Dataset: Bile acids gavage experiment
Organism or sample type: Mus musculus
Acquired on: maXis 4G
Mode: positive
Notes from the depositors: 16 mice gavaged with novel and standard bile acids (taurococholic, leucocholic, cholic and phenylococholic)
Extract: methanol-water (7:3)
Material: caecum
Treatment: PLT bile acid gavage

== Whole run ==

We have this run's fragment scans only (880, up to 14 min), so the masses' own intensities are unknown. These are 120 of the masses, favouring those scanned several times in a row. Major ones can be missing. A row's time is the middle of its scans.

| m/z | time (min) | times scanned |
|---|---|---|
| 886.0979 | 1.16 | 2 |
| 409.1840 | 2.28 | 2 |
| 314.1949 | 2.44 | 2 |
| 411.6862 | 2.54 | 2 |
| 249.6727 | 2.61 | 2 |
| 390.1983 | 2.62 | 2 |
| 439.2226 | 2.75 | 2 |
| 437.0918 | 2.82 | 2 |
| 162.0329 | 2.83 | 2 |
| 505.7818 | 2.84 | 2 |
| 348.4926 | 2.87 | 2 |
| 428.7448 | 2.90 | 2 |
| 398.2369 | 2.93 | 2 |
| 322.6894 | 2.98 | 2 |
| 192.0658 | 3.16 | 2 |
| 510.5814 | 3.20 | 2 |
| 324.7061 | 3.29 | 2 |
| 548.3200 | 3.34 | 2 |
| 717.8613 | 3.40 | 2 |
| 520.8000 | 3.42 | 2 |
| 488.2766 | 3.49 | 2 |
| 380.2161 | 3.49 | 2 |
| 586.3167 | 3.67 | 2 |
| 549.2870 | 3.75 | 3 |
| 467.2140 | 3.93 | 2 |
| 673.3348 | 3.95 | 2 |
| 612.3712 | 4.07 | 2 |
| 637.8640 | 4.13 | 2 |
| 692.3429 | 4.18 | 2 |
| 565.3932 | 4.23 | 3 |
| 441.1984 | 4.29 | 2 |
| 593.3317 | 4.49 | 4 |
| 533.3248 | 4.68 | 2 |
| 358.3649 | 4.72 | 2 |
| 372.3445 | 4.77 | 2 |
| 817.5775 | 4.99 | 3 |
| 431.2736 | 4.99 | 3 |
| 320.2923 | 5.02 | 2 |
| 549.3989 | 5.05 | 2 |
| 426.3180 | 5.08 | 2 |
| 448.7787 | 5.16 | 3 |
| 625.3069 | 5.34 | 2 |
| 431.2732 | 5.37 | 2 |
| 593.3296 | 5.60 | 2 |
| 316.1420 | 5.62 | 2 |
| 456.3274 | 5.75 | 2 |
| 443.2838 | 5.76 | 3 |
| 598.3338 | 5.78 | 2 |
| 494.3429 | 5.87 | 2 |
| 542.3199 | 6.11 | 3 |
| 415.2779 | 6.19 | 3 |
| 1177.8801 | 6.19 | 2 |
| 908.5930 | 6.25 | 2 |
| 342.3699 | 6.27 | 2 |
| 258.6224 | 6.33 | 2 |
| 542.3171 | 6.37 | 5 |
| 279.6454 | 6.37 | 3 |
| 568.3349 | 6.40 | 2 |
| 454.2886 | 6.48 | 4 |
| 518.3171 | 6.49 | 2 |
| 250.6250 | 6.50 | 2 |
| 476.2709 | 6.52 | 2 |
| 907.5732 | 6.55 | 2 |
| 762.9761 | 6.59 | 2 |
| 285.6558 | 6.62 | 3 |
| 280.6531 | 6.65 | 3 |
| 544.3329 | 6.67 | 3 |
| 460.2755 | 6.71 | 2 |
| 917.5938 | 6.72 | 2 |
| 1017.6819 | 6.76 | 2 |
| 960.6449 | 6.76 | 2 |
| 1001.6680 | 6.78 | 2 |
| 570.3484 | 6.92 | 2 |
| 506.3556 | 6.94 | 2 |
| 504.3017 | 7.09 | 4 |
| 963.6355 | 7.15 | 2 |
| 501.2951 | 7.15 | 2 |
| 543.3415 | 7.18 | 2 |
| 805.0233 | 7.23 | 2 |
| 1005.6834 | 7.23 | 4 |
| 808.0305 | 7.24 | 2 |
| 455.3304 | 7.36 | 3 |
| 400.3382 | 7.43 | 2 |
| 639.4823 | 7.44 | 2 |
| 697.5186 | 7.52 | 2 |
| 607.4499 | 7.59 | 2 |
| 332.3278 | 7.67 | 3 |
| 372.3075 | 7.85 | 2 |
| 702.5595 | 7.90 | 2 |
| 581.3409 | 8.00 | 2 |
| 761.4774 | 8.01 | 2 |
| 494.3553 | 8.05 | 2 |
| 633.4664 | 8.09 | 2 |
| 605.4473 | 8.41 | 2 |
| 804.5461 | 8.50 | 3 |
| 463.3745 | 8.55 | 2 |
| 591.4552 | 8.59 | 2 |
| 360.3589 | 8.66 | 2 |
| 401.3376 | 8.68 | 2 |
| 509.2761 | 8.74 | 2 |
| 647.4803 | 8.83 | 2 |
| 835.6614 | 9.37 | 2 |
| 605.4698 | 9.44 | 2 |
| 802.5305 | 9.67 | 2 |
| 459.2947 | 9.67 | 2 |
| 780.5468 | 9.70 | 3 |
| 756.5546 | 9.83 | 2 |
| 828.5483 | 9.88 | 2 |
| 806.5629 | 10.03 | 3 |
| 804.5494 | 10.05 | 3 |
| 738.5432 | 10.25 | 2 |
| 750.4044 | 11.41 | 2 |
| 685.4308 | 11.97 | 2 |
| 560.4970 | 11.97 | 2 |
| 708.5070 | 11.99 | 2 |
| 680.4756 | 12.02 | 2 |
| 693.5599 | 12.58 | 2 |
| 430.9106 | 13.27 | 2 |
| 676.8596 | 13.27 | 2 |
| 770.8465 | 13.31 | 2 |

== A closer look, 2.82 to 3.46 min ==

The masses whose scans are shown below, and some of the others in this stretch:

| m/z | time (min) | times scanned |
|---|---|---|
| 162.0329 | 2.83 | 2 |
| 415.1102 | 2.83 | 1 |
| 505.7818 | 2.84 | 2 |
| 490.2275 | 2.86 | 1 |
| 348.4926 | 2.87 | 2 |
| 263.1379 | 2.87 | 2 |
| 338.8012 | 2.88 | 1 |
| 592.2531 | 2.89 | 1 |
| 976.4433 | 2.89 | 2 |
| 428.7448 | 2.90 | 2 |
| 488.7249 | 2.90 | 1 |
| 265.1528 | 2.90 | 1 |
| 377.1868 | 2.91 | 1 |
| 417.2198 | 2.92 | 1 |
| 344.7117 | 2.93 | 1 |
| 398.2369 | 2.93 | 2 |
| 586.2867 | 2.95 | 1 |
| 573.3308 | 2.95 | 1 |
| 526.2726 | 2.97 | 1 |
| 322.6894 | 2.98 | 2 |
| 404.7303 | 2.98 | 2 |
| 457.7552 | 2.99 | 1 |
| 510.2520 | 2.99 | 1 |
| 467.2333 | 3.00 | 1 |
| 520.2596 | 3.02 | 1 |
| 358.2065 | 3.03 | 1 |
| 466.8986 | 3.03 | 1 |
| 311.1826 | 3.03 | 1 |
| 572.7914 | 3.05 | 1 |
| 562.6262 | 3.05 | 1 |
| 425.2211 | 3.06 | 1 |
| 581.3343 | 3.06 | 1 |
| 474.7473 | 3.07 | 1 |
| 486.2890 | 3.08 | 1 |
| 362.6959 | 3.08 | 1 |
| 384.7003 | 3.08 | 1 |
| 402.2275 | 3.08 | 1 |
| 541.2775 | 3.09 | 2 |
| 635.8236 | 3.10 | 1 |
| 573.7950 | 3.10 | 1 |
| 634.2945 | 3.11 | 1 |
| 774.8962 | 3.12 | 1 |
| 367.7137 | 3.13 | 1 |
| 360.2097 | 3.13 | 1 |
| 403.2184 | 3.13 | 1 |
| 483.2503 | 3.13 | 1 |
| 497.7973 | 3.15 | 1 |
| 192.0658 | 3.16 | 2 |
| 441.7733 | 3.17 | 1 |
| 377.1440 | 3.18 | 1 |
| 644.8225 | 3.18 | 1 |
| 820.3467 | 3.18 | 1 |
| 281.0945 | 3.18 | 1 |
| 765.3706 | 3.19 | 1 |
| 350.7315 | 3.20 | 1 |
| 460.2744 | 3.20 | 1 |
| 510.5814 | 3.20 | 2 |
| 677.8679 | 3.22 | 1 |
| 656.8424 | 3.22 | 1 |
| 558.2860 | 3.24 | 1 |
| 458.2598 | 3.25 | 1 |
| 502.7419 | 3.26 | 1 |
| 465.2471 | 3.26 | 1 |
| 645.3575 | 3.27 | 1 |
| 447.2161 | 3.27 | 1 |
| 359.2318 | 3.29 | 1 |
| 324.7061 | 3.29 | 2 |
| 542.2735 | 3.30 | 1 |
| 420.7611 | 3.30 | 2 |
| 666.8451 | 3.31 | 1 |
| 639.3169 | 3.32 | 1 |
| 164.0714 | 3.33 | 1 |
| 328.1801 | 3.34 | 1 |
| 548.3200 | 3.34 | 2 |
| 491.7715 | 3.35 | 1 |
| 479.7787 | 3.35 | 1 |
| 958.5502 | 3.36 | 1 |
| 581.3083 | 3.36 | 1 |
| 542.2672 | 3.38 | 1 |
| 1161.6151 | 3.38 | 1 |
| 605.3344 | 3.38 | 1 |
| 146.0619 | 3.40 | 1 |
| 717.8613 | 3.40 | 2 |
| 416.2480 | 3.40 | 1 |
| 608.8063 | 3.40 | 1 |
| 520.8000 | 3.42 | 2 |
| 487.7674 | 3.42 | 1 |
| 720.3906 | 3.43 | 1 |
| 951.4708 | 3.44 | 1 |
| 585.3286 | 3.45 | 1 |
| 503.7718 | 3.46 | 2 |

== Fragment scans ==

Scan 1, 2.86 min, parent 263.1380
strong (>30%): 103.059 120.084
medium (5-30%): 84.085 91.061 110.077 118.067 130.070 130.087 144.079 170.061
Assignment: Best ion formula, uncertain: C14H19N2O3+. A better scan would help confirm this. Some main peaks are unassigned, so the spectrum may be mixed.

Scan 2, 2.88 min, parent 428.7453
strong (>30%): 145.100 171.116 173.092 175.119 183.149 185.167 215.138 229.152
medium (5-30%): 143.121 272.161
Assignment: No confident formula. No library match.

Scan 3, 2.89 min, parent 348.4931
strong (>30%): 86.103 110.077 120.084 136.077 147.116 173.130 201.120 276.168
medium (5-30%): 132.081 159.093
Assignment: Small ions: 132.081 C9H10N+. No confident formula. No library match.

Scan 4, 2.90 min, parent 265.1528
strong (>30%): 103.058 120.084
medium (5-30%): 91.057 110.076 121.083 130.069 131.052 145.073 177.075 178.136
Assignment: Likely formula C14H20N2O3 ([M+H]+, ion C14H21N2O3+). Some main peaks are unassigned, so the spectrum may be mixed.

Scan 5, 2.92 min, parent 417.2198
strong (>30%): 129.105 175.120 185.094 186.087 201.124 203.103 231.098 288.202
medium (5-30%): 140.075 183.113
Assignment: No confident formula. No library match.

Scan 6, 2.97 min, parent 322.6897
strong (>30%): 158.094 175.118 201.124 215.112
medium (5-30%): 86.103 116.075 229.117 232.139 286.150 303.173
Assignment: No confident formula. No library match.

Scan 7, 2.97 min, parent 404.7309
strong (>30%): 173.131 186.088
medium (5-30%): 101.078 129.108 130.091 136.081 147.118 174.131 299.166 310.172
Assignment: Small ions: 147.118 C11H15+. No confident formula. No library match.

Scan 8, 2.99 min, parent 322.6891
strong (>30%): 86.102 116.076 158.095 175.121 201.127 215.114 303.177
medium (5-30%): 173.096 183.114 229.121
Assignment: No confident formula. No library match.

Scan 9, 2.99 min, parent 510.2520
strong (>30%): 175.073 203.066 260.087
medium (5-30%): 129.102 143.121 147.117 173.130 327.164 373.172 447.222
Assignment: Small ions: 147.117 C11H15+. No confident formula. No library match.

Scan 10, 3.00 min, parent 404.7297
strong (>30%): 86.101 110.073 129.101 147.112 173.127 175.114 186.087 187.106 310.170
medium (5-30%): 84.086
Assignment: No confident formula. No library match.

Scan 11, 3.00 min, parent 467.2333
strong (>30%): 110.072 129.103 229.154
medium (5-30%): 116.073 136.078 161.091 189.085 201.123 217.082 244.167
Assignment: Small ions: 129.103 C6H13N2O+. No confident formula. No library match.

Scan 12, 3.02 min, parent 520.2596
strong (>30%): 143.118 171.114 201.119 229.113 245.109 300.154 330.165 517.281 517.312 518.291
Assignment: No confident formula. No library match.

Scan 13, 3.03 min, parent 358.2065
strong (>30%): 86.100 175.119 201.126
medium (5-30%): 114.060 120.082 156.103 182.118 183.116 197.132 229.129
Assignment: Small ions: 156.103 C8H14NO2+. No confident formula. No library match.

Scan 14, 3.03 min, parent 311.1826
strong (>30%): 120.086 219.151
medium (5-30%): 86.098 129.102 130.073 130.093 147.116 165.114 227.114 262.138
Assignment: Small ions: 147.116 C11H15+. No confident formula. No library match.

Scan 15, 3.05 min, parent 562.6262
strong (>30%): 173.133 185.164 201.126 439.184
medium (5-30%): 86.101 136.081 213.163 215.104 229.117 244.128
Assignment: Small ions: 173.133 C13H17+. No confident formula. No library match.

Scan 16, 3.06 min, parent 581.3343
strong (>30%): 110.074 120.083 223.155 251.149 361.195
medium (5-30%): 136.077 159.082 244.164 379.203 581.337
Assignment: Likely formula C26H44N8O7 ([M+H]+, ion C26H45N8O7+). (p = 0.84). Likely class: Polypeptides. A better scan would help confirm this.
Assigned peaks: 159.082 C11H11O+; 223.155 C10H23O5+; 251.149 C11H23O6+; 361.195 C12H25N8O5+; 581.337 C26H45N8O7+ (precursor)
Possible structures for C26H44N8O7 [M+H]+ (probability): CC(C)CC(NC(=O)C(N)Cc1cnc[nH]1)C(=O)NC(CCC(N)=O)C(=O)NC(CC(C)C)C(=O)NC(C)C(=O)O (in silico) 7%; CC(C)CC(N)C(=O)NC(Cc1cnc[nH]1)C(=O)NC(CCC(N)=O)C(=O)NC(CC(C)C)C(=O)NC(C)C(=O)O (in silico) 3%; other 90%

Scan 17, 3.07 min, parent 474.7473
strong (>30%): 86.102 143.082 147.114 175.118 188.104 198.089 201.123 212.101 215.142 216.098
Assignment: Small ions: 143.082 C6H11N2O2+. No confident formula. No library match.

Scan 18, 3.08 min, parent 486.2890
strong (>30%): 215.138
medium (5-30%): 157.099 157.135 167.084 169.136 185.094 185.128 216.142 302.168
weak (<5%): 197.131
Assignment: Likely formula C22H39N5O7 ([M+H]+, ion C22H40N5O7+). (p = 0.81). Likely class: Polypeptides. A better scan would help confirm this.
Assigned peaks: 157.135 C8H17N2O+; 302.168 C8H24N5O7+

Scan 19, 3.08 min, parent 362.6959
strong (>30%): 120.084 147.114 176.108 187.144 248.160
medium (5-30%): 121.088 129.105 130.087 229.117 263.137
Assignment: Small ions: 147.114 C6H15N2O2+, 130.087 C6H12NO2+. No confident formula. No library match.

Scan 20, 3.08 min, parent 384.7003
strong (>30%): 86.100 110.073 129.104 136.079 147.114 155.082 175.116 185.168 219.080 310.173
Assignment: Small ions: 155.082 C7H11N2O2+. No confident formula. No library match.

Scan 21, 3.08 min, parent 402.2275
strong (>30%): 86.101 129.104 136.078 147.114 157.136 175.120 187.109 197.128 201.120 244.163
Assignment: No confident formula. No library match.

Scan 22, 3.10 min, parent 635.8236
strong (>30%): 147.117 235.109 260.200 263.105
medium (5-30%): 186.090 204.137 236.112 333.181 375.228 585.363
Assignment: Small ions: 147.117 C11H15+. No confident formula. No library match.

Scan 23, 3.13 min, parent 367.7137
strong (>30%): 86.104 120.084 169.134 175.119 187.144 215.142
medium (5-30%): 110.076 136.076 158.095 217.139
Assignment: Small ions: 136.076 C8H10NO+. Often a marker: 136.076 (tyrosine immonium); isomers are possible. No confident formula. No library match.

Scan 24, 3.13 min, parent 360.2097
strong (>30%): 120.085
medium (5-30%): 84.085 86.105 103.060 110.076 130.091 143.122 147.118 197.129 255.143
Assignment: Ion formula C16H30N3O6+; adduct and structure open. A better scan would help confirm this. Some main peaks are unassigned, so the spectrum may be mixed.

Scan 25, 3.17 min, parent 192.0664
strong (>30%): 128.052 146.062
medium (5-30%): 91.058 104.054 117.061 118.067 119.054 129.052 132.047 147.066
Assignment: Precursor loses CH2O2 to 146.062, C2H4O2 to 132.047, CH2O2 + H2O to 128.052. No confident formula. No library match.

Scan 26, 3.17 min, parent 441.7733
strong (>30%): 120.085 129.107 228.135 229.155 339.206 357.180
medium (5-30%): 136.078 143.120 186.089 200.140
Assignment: No confident formula. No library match.

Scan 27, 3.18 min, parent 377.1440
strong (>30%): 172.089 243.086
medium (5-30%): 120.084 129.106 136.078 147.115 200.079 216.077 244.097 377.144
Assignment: [M+H]+ of C17H20N4O6; best candidate, uncertain: Riboflavin, Cc1cc2nc3c(=O)[nH]c(=O)nc-3n(CC(O)C(O)C(O)CO)c2cc1C. (p = 0.58). Likely class: Pteridines and derivatives.
Assigned peaks: 172.089 C12H12O+•; 200.079 C8H12N2O4+•; 216.077 C11H10N3O2+; 244.097 C14H14NO3+; 377.144 C17H21N4O6+ (precursor)
Possible structures for C17H20N4O6 [M+H]+ (probability): Riboflavin, Cc1cc2nc3c(=O)[nH]c(=O)nc-3n(CC(O)C(O)C(O)CO)c2cc1C 58%; Cc1ccc2c(nc3c(=O)[nH]c(=O)nc-3n2CC(O)C(O)C(O)CO)c1C 6%; other 36%

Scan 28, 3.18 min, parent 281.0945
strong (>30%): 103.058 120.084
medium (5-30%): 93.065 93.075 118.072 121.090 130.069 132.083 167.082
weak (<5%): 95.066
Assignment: Best ion formula, uncertain: C13H17N2O3S+. A better scan would help confirm this.

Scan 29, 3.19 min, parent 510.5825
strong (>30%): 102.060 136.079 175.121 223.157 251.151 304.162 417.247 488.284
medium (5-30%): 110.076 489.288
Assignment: No confident formula. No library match.

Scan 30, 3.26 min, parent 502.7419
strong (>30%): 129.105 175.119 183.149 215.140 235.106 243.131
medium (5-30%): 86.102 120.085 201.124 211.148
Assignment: No confident formula. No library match.

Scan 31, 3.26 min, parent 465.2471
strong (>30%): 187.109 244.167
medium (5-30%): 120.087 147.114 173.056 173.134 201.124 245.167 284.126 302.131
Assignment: Small ions: 173.056 C6H9N2O4+. No confident formula. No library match.

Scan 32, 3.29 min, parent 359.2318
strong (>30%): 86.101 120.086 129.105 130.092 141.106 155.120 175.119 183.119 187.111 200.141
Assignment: No confident formula. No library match.

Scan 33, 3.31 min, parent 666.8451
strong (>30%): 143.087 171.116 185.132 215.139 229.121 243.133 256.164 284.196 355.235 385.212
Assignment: Small ions: 143.087 C11H11+. No confident formula. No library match.

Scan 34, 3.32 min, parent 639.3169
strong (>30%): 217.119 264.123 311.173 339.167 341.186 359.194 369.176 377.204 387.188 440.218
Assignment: Likely formula C30H46N4O11 ([M+H]+, ion C30H47N4O11+). (p = 0.87).
Assigned peaks: 217.119 C9H17N2O4+; 264.123 C14H18NO4+; 311.173 C14H23N4O4+; 341.186 C20H25N2O3+; 377.204 C15H29N4O7+
Possible structures for C30H46N4O11 [M+H]+ (probability): CC(C)CC(NC(=O)C(Cc1ccccc1)NCC(=O)C(O)C(O)C(O)CO)C(=O)NC(C(=O)N1CCCC1C(=O)O)C(C)O (in silico) 15%; other 85%

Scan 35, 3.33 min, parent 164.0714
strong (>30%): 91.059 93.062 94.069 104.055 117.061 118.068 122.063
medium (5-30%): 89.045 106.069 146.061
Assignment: Precursor loses C2H2O to 122.063, CH2O2 to 118.068. No confident formula. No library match.

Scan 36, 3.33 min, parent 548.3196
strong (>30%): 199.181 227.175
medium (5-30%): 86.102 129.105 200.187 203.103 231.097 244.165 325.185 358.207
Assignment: Best ion formula, uncertain: C27H50NO8S+. The call may need more than this one scan. Some main peaks are unassigned, so the spectrum may be mixed.

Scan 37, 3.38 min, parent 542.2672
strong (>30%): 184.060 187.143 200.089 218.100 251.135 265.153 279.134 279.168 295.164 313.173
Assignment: Likely formula C25H39N3O10 ([M+H]+, ion C25H40N3O10+). (p = 0.92). Likely class: Carboxylic acids and derivatives.
Assigned peaks: 184.060 C8H10NO4+; 200.089 C4H14N3O6+; 279.134 C14H19N2O4+
Possible structures for C25H39N3O10 [M+H]+ (probability): CC(C)CC(NC(=O)C(NCC(=O)C(O)C(O)C(O)CO)C(C)O)C(=O)NC(Cc1ccccc1)C(=O)O (in silico) 18%; CCC(C)C(NC(=O)C(NCC(=O)C(O)C(O)C(O)CO)C(C)O)C(=O)NC(Cc1ccccc1)C(=O)O (in silico) 3%; other 79%

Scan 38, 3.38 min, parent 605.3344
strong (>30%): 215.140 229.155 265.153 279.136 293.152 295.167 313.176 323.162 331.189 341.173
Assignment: Likely formula C27H48N4O11 ([M+H]+, ion C27H49N4O11+). (p = 0.87). Likely class: Carboxylic acids and derivatives.
Assigned peaks: 215.140 C10H19N2O3+; 229.155 C11H21N2O3+; 279.136 C17H17N3O+•; 293.152 C18H19N3O+•; 295.167 C15H23N2O4+; 313.176 C15H25N2O5+; 323.162 C16H23N2O5+; 331.189 C15H27N2O6+; 341.173 C16H25N2O6+

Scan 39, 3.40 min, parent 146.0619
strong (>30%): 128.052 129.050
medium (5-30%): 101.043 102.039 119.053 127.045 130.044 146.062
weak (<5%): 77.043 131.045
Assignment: Best ion formula, uncertain: C6H12NOS+. The call may need more than this one scan.

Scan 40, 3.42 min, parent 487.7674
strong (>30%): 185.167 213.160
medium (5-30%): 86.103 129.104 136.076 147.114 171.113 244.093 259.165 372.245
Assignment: Small ions: 136.076 C8H10NO+. No confident formula. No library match.

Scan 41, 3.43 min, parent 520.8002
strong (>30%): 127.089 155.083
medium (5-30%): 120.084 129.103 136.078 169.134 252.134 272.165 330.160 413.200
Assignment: Small ions: 169.134 C9H17N2O+, 129.103 C6H13N2O+. No confident formula. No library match.

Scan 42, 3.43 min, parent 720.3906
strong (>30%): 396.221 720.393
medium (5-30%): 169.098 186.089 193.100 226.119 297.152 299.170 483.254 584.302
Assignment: Small ions: 169.098 C8H13N2O2+. No confident formula. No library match.

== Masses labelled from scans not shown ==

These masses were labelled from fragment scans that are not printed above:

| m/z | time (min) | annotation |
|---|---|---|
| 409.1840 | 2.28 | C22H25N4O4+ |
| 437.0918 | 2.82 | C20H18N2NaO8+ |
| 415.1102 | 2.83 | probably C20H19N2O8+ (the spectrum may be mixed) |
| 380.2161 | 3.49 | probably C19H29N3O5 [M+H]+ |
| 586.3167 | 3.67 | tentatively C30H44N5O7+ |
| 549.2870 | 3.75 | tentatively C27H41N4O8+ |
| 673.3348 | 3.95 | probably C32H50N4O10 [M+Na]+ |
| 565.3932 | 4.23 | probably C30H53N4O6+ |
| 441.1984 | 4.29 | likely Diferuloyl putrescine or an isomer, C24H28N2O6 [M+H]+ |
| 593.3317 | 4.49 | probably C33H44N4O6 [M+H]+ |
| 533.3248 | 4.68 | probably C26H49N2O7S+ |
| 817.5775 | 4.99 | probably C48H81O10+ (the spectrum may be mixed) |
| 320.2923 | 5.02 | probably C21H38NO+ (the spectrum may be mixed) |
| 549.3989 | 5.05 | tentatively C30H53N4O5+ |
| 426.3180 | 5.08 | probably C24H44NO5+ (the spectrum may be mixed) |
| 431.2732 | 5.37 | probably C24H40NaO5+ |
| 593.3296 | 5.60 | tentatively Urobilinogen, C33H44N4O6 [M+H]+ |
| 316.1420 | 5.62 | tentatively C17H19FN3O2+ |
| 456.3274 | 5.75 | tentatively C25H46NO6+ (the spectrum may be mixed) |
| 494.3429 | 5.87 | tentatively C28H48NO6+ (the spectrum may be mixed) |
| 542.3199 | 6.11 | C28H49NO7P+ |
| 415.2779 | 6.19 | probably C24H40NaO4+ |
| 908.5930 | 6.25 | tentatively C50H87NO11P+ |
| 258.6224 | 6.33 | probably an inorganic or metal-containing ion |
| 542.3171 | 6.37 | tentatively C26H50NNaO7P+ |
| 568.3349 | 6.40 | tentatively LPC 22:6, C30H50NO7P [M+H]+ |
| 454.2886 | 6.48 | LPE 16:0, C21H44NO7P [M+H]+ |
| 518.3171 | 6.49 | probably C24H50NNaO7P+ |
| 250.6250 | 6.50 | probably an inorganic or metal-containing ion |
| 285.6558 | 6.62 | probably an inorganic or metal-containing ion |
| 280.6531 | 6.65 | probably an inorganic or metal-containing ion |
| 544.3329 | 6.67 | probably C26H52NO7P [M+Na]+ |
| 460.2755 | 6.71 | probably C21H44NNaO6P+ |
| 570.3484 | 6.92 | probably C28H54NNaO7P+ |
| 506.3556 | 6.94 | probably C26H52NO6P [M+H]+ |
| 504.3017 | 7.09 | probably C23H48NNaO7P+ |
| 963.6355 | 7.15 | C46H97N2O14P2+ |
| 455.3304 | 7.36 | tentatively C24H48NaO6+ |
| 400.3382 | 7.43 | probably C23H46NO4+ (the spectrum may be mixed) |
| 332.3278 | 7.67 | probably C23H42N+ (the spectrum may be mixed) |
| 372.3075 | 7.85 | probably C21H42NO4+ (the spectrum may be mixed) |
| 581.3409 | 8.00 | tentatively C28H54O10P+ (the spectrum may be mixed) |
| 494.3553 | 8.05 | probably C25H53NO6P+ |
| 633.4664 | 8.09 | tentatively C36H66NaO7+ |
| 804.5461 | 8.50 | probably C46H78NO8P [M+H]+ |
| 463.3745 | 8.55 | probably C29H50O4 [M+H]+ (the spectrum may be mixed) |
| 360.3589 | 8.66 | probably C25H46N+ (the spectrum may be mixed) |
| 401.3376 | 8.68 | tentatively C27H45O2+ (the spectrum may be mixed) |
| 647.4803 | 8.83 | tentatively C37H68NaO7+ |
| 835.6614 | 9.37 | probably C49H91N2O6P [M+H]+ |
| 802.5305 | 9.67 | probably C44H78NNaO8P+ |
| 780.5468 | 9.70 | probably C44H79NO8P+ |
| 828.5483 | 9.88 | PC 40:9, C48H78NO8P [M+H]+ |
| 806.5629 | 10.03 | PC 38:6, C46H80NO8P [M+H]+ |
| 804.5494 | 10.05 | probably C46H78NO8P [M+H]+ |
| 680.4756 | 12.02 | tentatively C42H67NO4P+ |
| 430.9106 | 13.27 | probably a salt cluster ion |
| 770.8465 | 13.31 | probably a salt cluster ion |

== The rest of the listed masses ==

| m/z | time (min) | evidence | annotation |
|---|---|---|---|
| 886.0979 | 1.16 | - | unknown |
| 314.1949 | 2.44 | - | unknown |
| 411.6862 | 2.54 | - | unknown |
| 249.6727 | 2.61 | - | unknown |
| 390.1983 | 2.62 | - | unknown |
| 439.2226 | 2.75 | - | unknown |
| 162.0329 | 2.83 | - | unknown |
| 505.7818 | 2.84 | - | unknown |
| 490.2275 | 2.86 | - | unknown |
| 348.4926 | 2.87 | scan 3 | unknown |
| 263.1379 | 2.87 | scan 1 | tentatively C14H19N2O3+ (the spectrum may be mixed) |
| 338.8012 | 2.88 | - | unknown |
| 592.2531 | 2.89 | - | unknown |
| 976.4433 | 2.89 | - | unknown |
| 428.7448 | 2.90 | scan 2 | unknown |
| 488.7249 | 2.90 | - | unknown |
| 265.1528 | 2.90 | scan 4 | probably C14H20N2O3 [M+H]+ (the spectrum may be mixed) |
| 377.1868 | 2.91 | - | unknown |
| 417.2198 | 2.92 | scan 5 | unknown |
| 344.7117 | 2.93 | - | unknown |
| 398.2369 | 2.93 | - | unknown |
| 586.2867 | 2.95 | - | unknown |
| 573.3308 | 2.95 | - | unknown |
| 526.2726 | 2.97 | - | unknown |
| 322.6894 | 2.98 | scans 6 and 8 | unknown |
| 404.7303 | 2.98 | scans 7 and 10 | unknown |
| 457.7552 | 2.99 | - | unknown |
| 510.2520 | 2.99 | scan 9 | unknown |
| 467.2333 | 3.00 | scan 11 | unknown |
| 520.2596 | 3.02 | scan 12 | unknown |
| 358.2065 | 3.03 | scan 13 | unknown |
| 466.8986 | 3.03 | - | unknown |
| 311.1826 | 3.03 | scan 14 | unknown |
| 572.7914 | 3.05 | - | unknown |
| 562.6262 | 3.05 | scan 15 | unknown |
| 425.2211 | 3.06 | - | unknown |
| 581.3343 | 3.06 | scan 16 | probably C26H44N8O7 [M+H]+ |
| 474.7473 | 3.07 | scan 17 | unknown |
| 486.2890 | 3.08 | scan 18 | probably C22H39N5O7 [M+H]+ |
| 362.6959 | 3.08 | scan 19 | unknown |
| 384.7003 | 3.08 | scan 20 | unknown |
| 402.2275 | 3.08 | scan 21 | unknown |
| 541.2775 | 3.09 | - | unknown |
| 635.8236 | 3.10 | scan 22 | unknown |
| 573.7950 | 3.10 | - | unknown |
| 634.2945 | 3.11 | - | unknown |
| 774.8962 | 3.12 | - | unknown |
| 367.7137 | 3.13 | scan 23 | unknown |
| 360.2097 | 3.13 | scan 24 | probably C16H30N3O6+ (the spectrum may be mixed) |
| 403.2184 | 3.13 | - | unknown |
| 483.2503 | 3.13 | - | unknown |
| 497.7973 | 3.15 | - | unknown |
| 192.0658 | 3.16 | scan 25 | unknown |
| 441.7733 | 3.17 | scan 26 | unknown |
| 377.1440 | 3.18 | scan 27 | tentatively Riboflavin, C17H20N4O6 [M+H]+ |
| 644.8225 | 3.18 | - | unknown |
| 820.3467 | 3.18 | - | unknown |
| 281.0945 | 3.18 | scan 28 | tentatively C13H17N2O3S+ |
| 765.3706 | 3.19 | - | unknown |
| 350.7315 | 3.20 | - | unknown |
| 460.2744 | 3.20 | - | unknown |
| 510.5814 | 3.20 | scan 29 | unknown |
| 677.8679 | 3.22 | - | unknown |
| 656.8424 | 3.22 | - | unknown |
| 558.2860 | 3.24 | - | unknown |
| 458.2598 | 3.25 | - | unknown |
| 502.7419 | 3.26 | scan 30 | unknown |
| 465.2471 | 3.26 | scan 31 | unknown |
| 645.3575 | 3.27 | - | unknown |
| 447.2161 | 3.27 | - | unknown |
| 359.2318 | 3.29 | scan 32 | unknown |
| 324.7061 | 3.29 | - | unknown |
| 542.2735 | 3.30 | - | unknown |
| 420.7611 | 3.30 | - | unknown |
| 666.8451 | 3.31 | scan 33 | unknown |
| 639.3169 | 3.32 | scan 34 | probably C30H46N4O11 [M+H]+ |
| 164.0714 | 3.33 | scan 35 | unknown |
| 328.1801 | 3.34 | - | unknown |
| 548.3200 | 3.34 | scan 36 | tentatively C27H50NO8S+ (the spectrum may be mixed) |
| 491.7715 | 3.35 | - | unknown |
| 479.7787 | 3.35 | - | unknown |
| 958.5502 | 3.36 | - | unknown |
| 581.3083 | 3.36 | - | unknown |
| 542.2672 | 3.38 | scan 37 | probably C25H39N3O10 [M+H]+ |
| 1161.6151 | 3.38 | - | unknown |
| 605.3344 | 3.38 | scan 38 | probably C27H48N4O11 [M+H]+ |
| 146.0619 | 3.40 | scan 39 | tentatively C6H12NOS+ |
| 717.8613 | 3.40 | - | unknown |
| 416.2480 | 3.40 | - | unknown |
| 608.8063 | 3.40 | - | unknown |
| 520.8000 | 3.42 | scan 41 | unknown |
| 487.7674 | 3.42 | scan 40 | unknown |
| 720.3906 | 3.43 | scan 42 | unknown |
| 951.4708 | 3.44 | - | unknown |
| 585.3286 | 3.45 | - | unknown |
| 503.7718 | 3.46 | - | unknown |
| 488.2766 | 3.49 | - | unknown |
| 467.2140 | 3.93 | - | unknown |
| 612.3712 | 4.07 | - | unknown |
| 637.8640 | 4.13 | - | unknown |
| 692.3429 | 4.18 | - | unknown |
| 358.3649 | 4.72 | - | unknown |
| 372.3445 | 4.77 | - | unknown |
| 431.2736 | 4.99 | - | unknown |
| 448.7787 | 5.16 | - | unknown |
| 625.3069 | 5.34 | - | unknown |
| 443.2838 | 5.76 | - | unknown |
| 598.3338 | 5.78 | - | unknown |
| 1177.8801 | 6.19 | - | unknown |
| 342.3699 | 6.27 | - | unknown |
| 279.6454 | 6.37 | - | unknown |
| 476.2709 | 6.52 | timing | probably [M+Na]+ of the molecule that gives 454.2886 (LPE 16:0) |
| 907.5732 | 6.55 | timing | probably [2M+H]+ of the molecule that gives 454.2886 (LPE 16:0) |
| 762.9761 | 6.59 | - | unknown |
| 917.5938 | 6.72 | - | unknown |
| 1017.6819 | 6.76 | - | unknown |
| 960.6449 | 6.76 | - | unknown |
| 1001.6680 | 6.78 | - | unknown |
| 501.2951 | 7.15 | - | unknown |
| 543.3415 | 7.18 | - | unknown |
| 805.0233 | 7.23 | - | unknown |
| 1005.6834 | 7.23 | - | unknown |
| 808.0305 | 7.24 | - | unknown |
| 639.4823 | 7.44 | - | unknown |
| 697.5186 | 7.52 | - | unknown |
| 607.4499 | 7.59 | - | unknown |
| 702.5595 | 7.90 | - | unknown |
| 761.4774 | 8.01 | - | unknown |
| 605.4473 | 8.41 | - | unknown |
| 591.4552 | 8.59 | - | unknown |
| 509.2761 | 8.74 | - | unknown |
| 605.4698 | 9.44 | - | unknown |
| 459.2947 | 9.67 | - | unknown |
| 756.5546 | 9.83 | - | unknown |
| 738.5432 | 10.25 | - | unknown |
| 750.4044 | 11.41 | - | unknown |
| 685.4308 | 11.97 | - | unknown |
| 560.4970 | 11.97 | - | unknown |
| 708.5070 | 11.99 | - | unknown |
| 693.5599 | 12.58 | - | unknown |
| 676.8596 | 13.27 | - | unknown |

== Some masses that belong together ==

- At 6.48 min, 3 masses probably come from one molecule, LPE 16:0 (C21H44NO7P): 454.2886 [M+H]+, 476.2709 [M+Na]+ and 907.5732 [2M+H]+.